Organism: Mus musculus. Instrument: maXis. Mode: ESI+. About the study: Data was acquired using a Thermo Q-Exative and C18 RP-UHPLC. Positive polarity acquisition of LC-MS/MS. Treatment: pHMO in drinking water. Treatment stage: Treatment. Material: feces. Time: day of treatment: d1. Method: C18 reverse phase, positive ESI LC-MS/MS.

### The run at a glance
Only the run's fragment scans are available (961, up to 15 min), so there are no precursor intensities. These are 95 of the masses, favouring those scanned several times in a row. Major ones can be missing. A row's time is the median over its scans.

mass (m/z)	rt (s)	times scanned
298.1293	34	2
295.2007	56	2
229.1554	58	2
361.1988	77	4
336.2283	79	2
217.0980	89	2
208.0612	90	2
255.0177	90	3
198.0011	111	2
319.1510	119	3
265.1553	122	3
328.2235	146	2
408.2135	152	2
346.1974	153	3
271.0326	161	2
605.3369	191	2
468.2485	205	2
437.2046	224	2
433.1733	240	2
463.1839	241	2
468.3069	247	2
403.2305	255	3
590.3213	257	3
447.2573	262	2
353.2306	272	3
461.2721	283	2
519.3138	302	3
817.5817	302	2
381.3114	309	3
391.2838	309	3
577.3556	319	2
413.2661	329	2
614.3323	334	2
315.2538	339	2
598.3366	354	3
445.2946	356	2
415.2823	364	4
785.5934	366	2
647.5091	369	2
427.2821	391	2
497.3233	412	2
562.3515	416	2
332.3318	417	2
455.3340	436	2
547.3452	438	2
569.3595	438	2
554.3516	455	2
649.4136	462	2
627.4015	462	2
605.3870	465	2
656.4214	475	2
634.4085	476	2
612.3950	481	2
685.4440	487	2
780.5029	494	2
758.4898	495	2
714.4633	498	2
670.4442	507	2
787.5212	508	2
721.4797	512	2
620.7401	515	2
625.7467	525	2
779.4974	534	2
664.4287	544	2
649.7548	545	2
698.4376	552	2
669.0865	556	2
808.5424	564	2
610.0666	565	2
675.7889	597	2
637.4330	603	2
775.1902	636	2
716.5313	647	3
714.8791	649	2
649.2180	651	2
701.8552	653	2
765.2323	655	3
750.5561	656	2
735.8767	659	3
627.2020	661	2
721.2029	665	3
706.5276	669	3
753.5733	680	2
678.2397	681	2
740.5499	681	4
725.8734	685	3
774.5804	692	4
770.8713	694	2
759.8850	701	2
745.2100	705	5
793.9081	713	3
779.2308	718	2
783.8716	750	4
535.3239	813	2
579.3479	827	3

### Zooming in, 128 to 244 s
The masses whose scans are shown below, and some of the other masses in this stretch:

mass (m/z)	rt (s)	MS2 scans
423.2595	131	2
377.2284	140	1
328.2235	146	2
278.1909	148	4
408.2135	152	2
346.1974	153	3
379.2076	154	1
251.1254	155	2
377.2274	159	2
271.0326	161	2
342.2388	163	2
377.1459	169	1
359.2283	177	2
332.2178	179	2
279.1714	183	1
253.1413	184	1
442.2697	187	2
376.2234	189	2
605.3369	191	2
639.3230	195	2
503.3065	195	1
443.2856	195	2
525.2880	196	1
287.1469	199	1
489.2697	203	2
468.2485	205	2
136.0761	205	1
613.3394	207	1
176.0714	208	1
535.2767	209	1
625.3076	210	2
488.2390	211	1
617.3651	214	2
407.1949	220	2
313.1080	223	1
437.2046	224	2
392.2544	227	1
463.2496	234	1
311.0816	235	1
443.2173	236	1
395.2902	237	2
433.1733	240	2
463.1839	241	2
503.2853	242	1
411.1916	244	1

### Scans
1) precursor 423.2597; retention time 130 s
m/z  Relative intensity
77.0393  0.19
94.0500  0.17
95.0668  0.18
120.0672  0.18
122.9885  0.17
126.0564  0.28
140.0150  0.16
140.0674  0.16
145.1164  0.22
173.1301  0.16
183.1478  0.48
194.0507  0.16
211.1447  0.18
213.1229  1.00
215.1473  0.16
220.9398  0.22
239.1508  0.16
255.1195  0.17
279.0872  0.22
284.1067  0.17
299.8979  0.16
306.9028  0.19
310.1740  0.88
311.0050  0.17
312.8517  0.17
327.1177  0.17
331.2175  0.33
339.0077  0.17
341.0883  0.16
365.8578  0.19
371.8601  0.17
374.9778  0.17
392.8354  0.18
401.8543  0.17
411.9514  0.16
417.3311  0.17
Ion formula probably C21H35N4O5+.

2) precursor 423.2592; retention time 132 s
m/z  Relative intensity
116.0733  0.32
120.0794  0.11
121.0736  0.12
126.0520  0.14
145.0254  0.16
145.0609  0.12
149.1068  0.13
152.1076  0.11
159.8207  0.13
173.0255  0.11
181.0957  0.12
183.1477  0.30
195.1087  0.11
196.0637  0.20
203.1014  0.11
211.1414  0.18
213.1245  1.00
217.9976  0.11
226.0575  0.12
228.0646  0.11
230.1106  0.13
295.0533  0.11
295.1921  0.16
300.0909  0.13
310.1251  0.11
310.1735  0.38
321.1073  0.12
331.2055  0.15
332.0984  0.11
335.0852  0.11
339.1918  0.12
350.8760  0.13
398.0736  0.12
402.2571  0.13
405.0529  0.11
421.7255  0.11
Small ions: 152.1076 C9H14NO+, 149.1068 C9H13N2+, 145.0609 C5H9N2O3+. No confident formula. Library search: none.

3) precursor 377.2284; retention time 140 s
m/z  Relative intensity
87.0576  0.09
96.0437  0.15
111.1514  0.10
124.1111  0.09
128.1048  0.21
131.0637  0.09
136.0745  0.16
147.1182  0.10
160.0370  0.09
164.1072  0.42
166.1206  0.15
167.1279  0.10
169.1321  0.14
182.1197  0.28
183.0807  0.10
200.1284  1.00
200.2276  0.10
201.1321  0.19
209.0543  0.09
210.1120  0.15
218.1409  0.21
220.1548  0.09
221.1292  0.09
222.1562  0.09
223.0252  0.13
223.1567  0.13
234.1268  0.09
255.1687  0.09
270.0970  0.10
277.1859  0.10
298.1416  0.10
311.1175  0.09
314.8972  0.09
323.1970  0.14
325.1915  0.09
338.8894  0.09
Likely formula C17H32N2O7 ([M+H]+, ion C17H33N2O7+). A better scan would help confirm this. Confidence 0.76.
Fragment ions: 323.1970: C17H27N2O4+ loss of 3 H2O | 298.1416: C15H22O6+• | 223.1567: C13H21NO2+• | 220.1548: C10H22NO4+ loss of C7H11NO3 | 200.1284: C10H18NO3+ loss of C7H15NO4 | 183.0807: C13H11O+ | 164.1072: C10H14NO+ | 124.1111: C8H14N+ | 96.0437: C5H6NO+

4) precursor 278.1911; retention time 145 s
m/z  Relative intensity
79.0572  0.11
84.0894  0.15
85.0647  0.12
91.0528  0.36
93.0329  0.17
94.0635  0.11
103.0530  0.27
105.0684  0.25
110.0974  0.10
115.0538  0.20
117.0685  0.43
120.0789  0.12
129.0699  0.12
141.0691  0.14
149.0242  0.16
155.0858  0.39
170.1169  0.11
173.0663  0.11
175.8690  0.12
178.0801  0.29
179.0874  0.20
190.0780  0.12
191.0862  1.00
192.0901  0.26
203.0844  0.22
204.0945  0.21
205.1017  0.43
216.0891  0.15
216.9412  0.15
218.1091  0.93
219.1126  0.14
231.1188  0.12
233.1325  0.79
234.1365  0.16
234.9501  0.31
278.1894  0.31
Ion formula C20H24N+; adduct and structure open. A better scan would help confirm this.

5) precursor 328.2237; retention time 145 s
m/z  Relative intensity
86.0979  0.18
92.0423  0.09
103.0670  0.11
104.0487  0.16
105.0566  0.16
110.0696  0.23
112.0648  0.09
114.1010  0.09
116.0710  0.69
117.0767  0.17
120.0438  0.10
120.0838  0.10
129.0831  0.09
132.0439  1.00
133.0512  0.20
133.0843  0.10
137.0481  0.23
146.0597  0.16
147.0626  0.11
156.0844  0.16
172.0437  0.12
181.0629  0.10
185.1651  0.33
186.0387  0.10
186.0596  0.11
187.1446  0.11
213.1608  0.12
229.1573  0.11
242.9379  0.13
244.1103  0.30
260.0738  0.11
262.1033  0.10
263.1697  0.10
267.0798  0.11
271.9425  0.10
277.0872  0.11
Ion formula probably C16H30N3O4+. Confidence 0.55.
Fragment ions: 229.1573: C14H19N3+• | 213.1608: C11H21N2O2+ loss of C5H9NO2 | 187.1446: C9H19N2O2+ loss of C7H11NO2 | 185.1651: C10H21N2O+ loss of C6H9NO3 | 146.0597: C9H8NO+ | 137.0481: C7H7NO2+• | 132.0439: C8H6NO+ | 120.0438: C7H6NO+ | 116.0710: C5H10NO2+ | 105.0566: C7H7N+• | 104.0487: C7H6N+
Chance of each structure for C16H29N3O4 [M+H]+: Ile-Val-Pro, CCC(C)C(N)C(=O)NC(C(=O)N1CCCC1C(=O)O)C(C)C 0.15 | Val-Leu-Pro, CC(C)CC(NC(=O)C(N)C(C)C)C(=O)N1CCCC1C(=O)O 0.08 | Leu-Val-Pro, CC(C)CC(N)C(=O)NC(C(=O)N1CCCC1C(=O)O)C(C)C 0.07 | Val-Ile-Pro, CCC(C)C(NC(=O)C(N)C(C)C)C(=O)N1CCCC1C(=O)O 0.04 | something else 0.66

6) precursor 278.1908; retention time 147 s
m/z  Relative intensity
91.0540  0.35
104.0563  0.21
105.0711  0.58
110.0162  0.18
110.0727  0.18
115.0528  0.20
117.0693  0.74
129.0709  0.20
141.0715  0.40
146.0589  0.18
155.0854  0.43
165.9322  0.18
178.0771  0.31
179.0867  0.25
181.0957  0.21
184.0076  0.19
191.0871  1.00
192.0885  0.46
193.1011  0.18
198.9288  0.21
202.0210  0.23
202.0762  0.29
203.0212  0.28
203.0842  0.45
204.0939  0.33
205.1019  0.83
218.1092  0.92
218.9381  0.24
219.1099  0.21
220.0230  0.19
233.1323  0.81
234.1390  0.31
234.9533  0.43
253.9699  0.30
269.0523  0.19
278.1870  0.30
Ion formula C20H24N+; adduct and structure open. A better scan would help confirm this.

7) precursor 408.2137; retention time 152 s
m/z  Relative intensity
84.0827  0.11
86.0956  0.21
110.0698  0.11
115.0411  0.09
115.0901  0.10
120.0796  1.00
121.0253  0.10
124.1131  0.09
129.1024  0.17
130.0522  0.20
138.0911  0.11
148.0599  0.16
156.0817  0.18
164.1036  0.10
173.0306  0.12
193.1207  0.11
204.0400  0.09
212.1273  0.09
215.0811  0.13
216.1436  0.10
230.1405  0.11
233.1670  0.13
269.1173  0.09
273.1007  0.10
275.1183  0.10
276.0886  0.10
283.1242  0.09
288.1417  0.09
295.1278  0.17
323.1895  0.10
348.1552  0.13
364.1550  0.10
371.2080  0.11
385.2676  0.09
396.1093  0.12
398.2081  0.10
Ion formula probably C20H30N3O6+. Confidence 0.54.
Fragment ions: 348.1552: C17H22N3O5+ loss of C3H8O | 295.1278: C14H19N2O5+ loss of C6H11NO | 275.1183: C18H15N2O+ | 269.1173: C17H17O3+ | 230.1405: C14H18N2O+• | 215.0811: C12H11N2O2+ loss of C8H19NO4 | 212.1273: C11H18NO3+ loss of C9H12N2O3 | 204.0400: C9H6N3O3+ | 193.1207: C10H15N3O+• | 164.1036: C5H14N3O3+ | 156.0817: C11H10N+ | 148.0599: C5H10NO4+ | 138.0911: C8H12NO+ | 130.0522: C8H6N2+• | 129.1024: C6H13N2O+ | 121.0253: C2H5N2O4+ | 86.0956: C5H12N+
Chance of each structure for C20H29N3O6 [M+H]+: Phe-Leu-Glu, CC(C)CC(NC(=O)C(N)Cc1ccccc1)C(=O)NC(CCC(=O)O)C(=O)O 0.10 | Phe-Ile-Glu, CCC(C)C(NC(=O)C(N)Cc1ccccc1)C(=O)NC(CCC(=O)O)C(=O)O 0.06 | Ile-Phe-Glu, CCC(C)C(N)C(=O)NC(Cc1ccccc1)C(=O)NC(CCC(=O)O)C(=O)O 0.05 | Leu-Phe-Glu, CC(C)CC(N)C(=O)NC(Cc1ccccc1)C(=O)NC(CCC(=O)O)C(=O)O 0.04 | something else 0.75

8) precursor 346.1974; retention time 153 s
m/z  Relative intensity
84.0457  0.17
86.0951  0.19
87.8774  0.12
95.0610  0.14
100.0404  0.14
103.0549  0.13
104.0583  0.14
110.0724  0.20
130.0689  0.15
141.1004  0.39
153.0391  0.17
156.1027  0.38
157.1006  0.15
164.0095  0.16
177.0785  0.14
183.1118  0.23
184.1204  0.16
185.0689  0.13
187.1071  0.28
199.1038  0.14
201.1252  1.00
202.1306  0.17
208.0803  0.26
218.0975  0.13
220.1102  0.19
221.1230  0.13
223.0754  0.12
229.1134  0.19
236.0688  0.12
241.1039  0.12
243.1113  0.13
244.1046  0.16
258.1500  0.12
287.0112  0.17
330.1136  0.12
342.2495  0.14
Likely formula C15H27N3O6 ([M+H]+, ion C15H28N3O6+). A better scan would help confirm this. Confidence 0.93.
Fragment ions: 244.1046: C10H16N2O5+• | 243.1113: C11H17NO5+• | 220.1102: C13H16O3+• | 201.1252: C12H15N3+• | 187.1071: C8H15N2O3+ loss of C7H13NO3 | 185.0689: C8H11NO4+• | 177.0785: C10H11NO2+• | 157.1006: C12H13+ | 156.1027: C8H14NO2+ loss of C7H14N2O4 | 153.0391: C4H9O6+ loss of C11H19N3 | 103.0549: C8H7+ | 95.0610: C5H7N2+
Chance of each structure for C15H27N3O6 [M+H]+: Asp-Ile-Val, CCC(C)C(NC(=O)C(N)CC(=O)O)C(=O)NC(C(=O)O)C(C)C 0.13 | Asp-Leu-Val, CC(C)CC(NC(=O)C(N)CC(=O)O)C(=O)NC(C(=O)O)C(C)C 0.11 | something else 0.76

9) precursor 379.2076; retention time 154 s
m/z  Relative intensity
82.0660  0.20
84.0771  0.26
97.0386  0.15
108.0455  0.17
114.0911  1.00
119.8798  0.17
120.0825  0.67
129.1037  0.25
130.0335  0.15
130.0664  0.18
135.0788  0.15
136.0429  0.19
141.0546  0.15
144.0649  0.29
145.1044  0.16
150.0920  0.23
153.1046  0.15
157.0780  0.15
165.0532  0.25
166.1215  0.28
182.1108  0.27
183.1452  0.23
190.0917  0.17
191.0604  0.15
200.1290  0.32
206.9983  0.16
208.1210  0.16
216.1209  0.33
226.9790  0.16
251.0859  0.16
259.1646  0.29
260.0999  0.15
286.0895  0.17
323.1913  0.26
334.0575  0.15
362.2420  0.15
Small ions: 150.0920 C9H12NO+, 144.0649 C6H10NO3+, 141.0546 C7H9O3+. No confident formula. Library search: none.

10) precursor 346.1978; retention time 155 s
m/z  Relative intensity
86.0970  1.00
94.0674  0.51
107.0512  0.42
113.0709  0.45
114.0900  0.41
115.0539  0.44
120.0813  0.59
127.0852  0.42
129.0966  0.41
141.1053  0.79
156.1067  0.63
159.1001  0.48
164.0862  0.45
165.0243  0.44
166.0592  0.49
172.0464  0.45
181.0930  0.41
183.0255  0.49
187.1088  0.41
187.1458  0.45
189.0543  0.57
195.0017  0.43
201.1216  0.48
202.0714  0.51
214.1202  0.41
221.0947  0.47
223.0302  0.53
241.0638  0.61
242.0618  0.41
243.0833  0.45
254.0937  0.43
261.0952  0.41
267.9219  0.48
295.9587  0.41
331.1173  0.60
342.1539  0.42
Ion formula C15H28N3O6+; adduct and structure open. A better scan would help confirm this.

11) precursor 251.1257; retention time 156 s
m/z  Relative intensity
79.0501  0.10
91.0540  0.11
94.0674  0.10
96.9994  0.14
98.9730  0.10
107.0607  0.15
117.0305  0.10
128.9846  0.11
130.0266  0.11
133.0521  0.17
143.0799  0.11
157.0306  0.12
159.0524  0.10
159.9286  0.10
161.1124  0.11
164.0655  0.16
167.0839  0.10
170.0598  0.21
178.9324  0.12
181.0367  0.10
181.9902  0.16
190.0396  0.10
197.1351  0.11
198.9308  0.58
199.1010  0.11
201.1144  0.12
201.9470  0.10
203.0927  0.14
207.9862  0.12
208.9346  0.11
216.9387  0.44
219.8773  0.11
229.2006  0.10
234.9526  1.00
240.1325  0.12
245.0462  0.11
Small ions: 107.0607 C6H7N2+, 91.0540 C7H7+. No confident formula. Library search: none.

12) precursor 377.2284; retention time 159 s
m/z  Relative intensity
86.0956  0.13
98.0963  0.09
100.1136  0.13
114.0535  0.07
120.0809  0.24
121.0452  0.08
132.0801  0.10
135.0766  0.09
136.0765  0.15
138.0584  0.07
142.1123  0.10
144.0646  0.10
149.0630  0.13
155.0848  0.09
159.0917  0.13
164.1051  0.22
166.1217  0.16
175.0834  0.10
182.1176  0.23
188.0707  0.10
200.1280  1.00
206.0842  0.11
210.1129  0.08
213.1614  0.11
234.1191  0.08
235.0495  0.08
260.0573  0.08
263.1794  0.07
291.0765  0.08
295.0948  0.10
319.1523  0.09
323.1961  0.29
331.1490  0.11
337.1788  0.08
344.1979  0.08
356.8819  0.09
Mass differences fit 3 H2O to 323.1961. Small ions: 159.0917 C10H11N2+, 155.0848 C12H11+, 132.0801 C9H10N+, 120.0809 C8H10N+, 98.0963 C6H12N+, 86.0956 C5H12N+. Formula candidates: C17H33N2O7+, score 0.16. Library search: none.

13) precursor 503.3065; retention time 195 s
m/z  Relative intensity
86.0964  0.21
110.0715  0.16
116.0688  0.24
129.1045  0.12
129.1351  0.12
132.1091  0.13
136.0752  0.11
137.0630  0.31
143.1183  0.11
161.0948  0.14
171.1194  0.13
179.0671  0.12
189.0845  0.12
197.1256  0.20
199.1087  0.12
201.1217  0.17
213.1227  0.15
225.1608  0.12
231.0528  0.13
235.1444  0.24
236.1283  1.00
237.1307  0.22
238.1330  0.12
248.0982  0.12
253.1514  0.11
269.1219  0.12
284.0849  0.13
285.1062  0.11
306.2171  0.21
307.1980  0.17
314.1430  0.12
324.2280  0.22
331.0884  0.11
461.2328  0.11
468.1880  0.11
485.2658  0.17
Small ions: 143.1183 C7H15N2O+, 86.0964 C5H12N+. No confident formula. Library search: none.

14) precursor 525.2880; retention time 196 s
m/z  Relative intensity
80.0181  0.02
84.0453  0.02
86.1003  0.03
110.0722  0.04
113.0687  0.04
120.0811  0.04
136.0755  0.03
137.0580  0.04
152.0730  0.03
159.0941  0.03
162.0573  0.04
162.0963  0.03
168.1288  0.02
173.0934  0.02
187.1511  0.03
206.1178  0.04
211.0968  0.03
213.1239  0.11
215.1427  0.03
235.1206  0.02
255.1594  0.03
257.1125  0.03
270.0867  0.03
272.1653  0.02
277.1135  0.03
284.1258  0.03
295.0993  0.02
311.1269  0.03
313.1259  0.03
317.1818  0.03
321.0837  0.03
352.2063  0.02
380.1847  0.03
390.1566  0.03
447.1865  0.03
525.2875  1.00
Small ions: 120.0811 C8H10N+. No confident formula. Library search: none.

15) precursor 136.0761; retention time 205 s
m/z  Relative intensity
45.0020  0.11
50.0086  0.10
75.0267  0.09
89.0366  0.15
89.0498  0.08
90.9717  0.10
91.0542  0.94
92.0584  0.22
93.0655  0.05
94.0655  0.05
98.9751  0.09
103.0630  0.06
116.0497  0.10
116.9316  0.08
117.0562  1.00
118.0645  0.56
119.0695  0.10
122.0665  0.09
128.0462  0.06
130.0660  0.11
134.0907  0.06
Ion formula C8H10NO+; adduct and structure open. Possibly formed in the source.

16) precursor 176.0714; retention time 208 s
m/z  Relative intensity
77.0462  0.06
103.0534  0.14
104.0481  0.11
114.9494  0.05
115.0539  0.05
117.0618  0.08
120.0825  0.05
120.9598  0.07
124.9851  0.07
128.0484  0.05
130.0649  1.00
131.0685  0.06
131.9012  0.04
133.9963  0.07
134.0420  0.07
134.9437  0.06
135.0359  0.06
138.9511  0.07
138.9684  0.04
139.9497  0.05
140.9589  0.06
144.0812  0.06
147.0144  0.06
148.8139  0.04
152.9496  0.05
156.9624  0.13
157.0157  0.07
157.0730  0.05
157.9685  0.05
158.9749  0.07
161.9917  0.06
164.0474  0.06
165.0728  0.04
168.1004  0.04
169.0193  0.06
Likely formula C10H9NO2 ([M+H]+, ion C10H10NO2+). Confidence 0.90.
Fragment ions: 130.0649: C9H8N+ loss of CH2O2 | 115.0539: C9H7+ loss of CH3NO2 | 103.0534: C8H7+ loss of C2H3NO2

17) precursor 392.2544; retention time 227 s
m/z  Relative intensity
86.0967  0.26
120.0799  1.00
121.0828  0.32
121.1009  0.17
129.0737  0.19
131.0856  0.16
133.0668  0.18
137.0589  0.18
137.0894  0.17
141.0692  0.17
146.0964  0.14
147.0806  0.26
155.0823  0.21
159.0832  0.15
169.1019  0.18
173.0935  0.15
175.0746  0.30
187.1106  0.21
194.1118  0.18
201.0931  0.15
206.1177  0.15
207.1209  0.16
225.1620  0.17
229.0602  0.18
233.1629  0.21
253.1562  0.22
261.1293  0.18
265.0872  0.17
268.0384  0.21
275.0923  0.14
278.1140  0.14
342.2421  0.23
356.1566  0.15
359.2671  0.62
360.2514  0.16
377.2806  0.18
Ion formula C21H34N3O4+; adduct and structure open. A better scan would help confirm this.

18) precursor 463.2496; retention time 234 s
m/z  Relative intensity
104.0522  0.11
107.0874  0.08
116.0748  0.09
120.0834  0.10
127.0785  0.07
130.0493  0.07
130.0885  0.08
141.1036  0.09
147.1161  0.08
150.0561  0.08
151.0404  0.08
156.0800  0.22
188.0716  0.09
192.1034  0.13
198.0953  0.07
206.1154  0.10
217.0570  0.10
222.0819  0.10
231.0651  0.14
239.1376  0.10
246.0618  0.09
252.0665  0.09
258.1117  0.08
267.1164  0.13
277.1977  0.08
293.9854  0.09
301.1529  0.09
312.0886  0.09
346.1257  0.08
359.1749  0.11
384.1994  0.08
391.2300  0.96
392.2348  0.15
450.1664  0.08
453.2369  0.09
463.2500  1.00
Small ions: 156.0800 C11H10N+, 147.1161 C11H15+, 130.0493 C5H8NO3+. No confident formula. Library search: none.

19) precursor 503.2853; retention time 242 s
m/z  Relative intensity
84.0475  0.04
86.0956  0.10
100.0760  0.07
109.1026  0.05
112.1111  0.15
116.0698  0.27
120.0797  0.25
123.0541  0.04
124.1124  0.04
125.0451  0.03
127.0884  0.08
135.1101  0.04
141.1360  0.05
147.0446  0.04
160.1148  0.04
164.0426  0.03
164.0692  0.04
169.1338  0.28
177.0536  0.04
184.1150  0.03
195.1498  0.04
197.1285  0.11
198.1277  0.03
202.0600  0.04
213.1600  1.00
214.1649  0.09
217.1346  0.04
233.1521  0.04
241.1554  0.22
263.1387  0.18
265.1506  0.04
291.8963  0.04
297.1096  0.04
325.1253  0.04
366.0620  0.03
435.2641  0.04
Likely formula C26H38N4O6 ([M+H]+, ion C26H39N4O6+). Confidence 0.91.
Fragment ions: 265.1506: C9H21N4O5+ | 263.1387: C14H19N2O3+ | 241.1554: C12H21N2O3+ | 213.1600: C11H21N2O2+ | 197.1285: C10H17N2O2+ | 169.1338: C9H17N2O+ | 147.0446: C9H7O2+ | 124.1124: C8H14N+ | 116.0698: C5H10NO2+ | 112.1111: C7H14N+ | 100.0760: C5H10NO+ | 86.0956: C5H12N+

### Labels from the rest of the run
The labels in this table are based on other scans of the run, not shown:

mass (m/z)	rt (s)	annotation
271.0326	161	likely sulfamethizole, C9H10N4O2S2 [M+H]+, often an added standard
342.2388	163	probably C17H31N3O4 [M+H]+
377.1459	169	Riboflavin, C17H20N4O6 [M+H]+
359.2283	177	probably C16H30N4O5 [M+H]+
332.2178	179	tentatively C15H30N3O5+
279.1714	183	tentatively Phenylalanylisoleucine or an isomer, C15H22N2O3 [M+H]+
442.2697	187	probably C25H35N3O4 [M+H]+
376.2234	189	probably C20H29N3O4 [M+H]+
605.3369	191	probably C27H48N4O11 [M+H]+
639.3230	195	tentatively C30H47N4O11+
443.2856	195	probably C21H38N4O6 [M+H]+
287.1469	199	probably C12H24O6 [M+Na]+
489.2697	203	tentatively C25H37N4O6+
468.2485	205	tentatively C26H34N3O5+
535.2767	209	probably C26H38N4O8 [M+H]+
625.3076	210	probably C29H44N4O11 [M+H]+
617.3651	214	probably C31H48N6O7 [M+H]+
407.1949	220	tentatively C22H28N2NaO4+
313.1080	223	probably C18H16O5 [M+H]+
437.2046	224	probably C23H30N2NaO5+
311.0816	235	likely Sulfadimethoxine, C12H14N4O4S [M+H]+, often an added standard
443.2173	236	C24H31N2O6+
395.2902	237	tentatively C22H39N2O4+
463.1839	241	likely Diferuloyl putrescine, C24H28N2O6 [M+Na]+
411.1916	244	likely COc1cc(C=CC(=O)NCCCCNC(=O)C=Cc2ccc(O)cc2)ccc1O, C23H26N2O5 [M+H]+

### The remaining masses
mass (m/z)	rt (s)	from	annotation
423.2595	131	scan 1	tentatively C21H35N4O5+
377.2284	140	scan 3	probably C17H32N2O7 [M+H]+
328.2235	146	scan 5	tentatively C16H30N3O4+
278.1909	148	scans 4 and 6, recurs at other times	probably C20H24N+ (perhaps background, or a peak's tail)
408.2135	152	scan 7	tentatively C20H30N3O6+
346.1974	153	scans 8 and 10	probably C15H27N3O6 [M+H]+
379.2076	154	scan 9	unlabelled
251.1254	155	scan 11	unlabelled
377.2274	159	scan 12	unlabelled
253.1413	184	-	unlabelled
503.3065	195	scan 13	unlabelled
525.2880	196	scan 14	unlabelled
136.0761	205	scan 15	probably C8H10NO+
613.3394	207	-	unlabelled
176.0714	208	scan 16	probably C10H9NO2 [M+H]+
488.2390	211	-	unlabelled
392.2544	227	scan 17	probably C21H34N3O4+
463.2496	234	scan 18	unlabelled
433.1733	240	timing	probably [M+Na]+ of the molecule that gives 411.1916 (C23H26N2O5)
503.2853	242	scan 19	probably C26H38N4O6 [M+H]+

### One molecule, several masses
- At 244 s, 2 masses probably come from one molecule, likely COc1cc(C=CC(=O)NCCCCNC(=O)C=Cc2ccc(O)cc2)ccc1O (C23H26N2O5): 411.1916 [M+H]+ and 433.1733 [M+Na]+.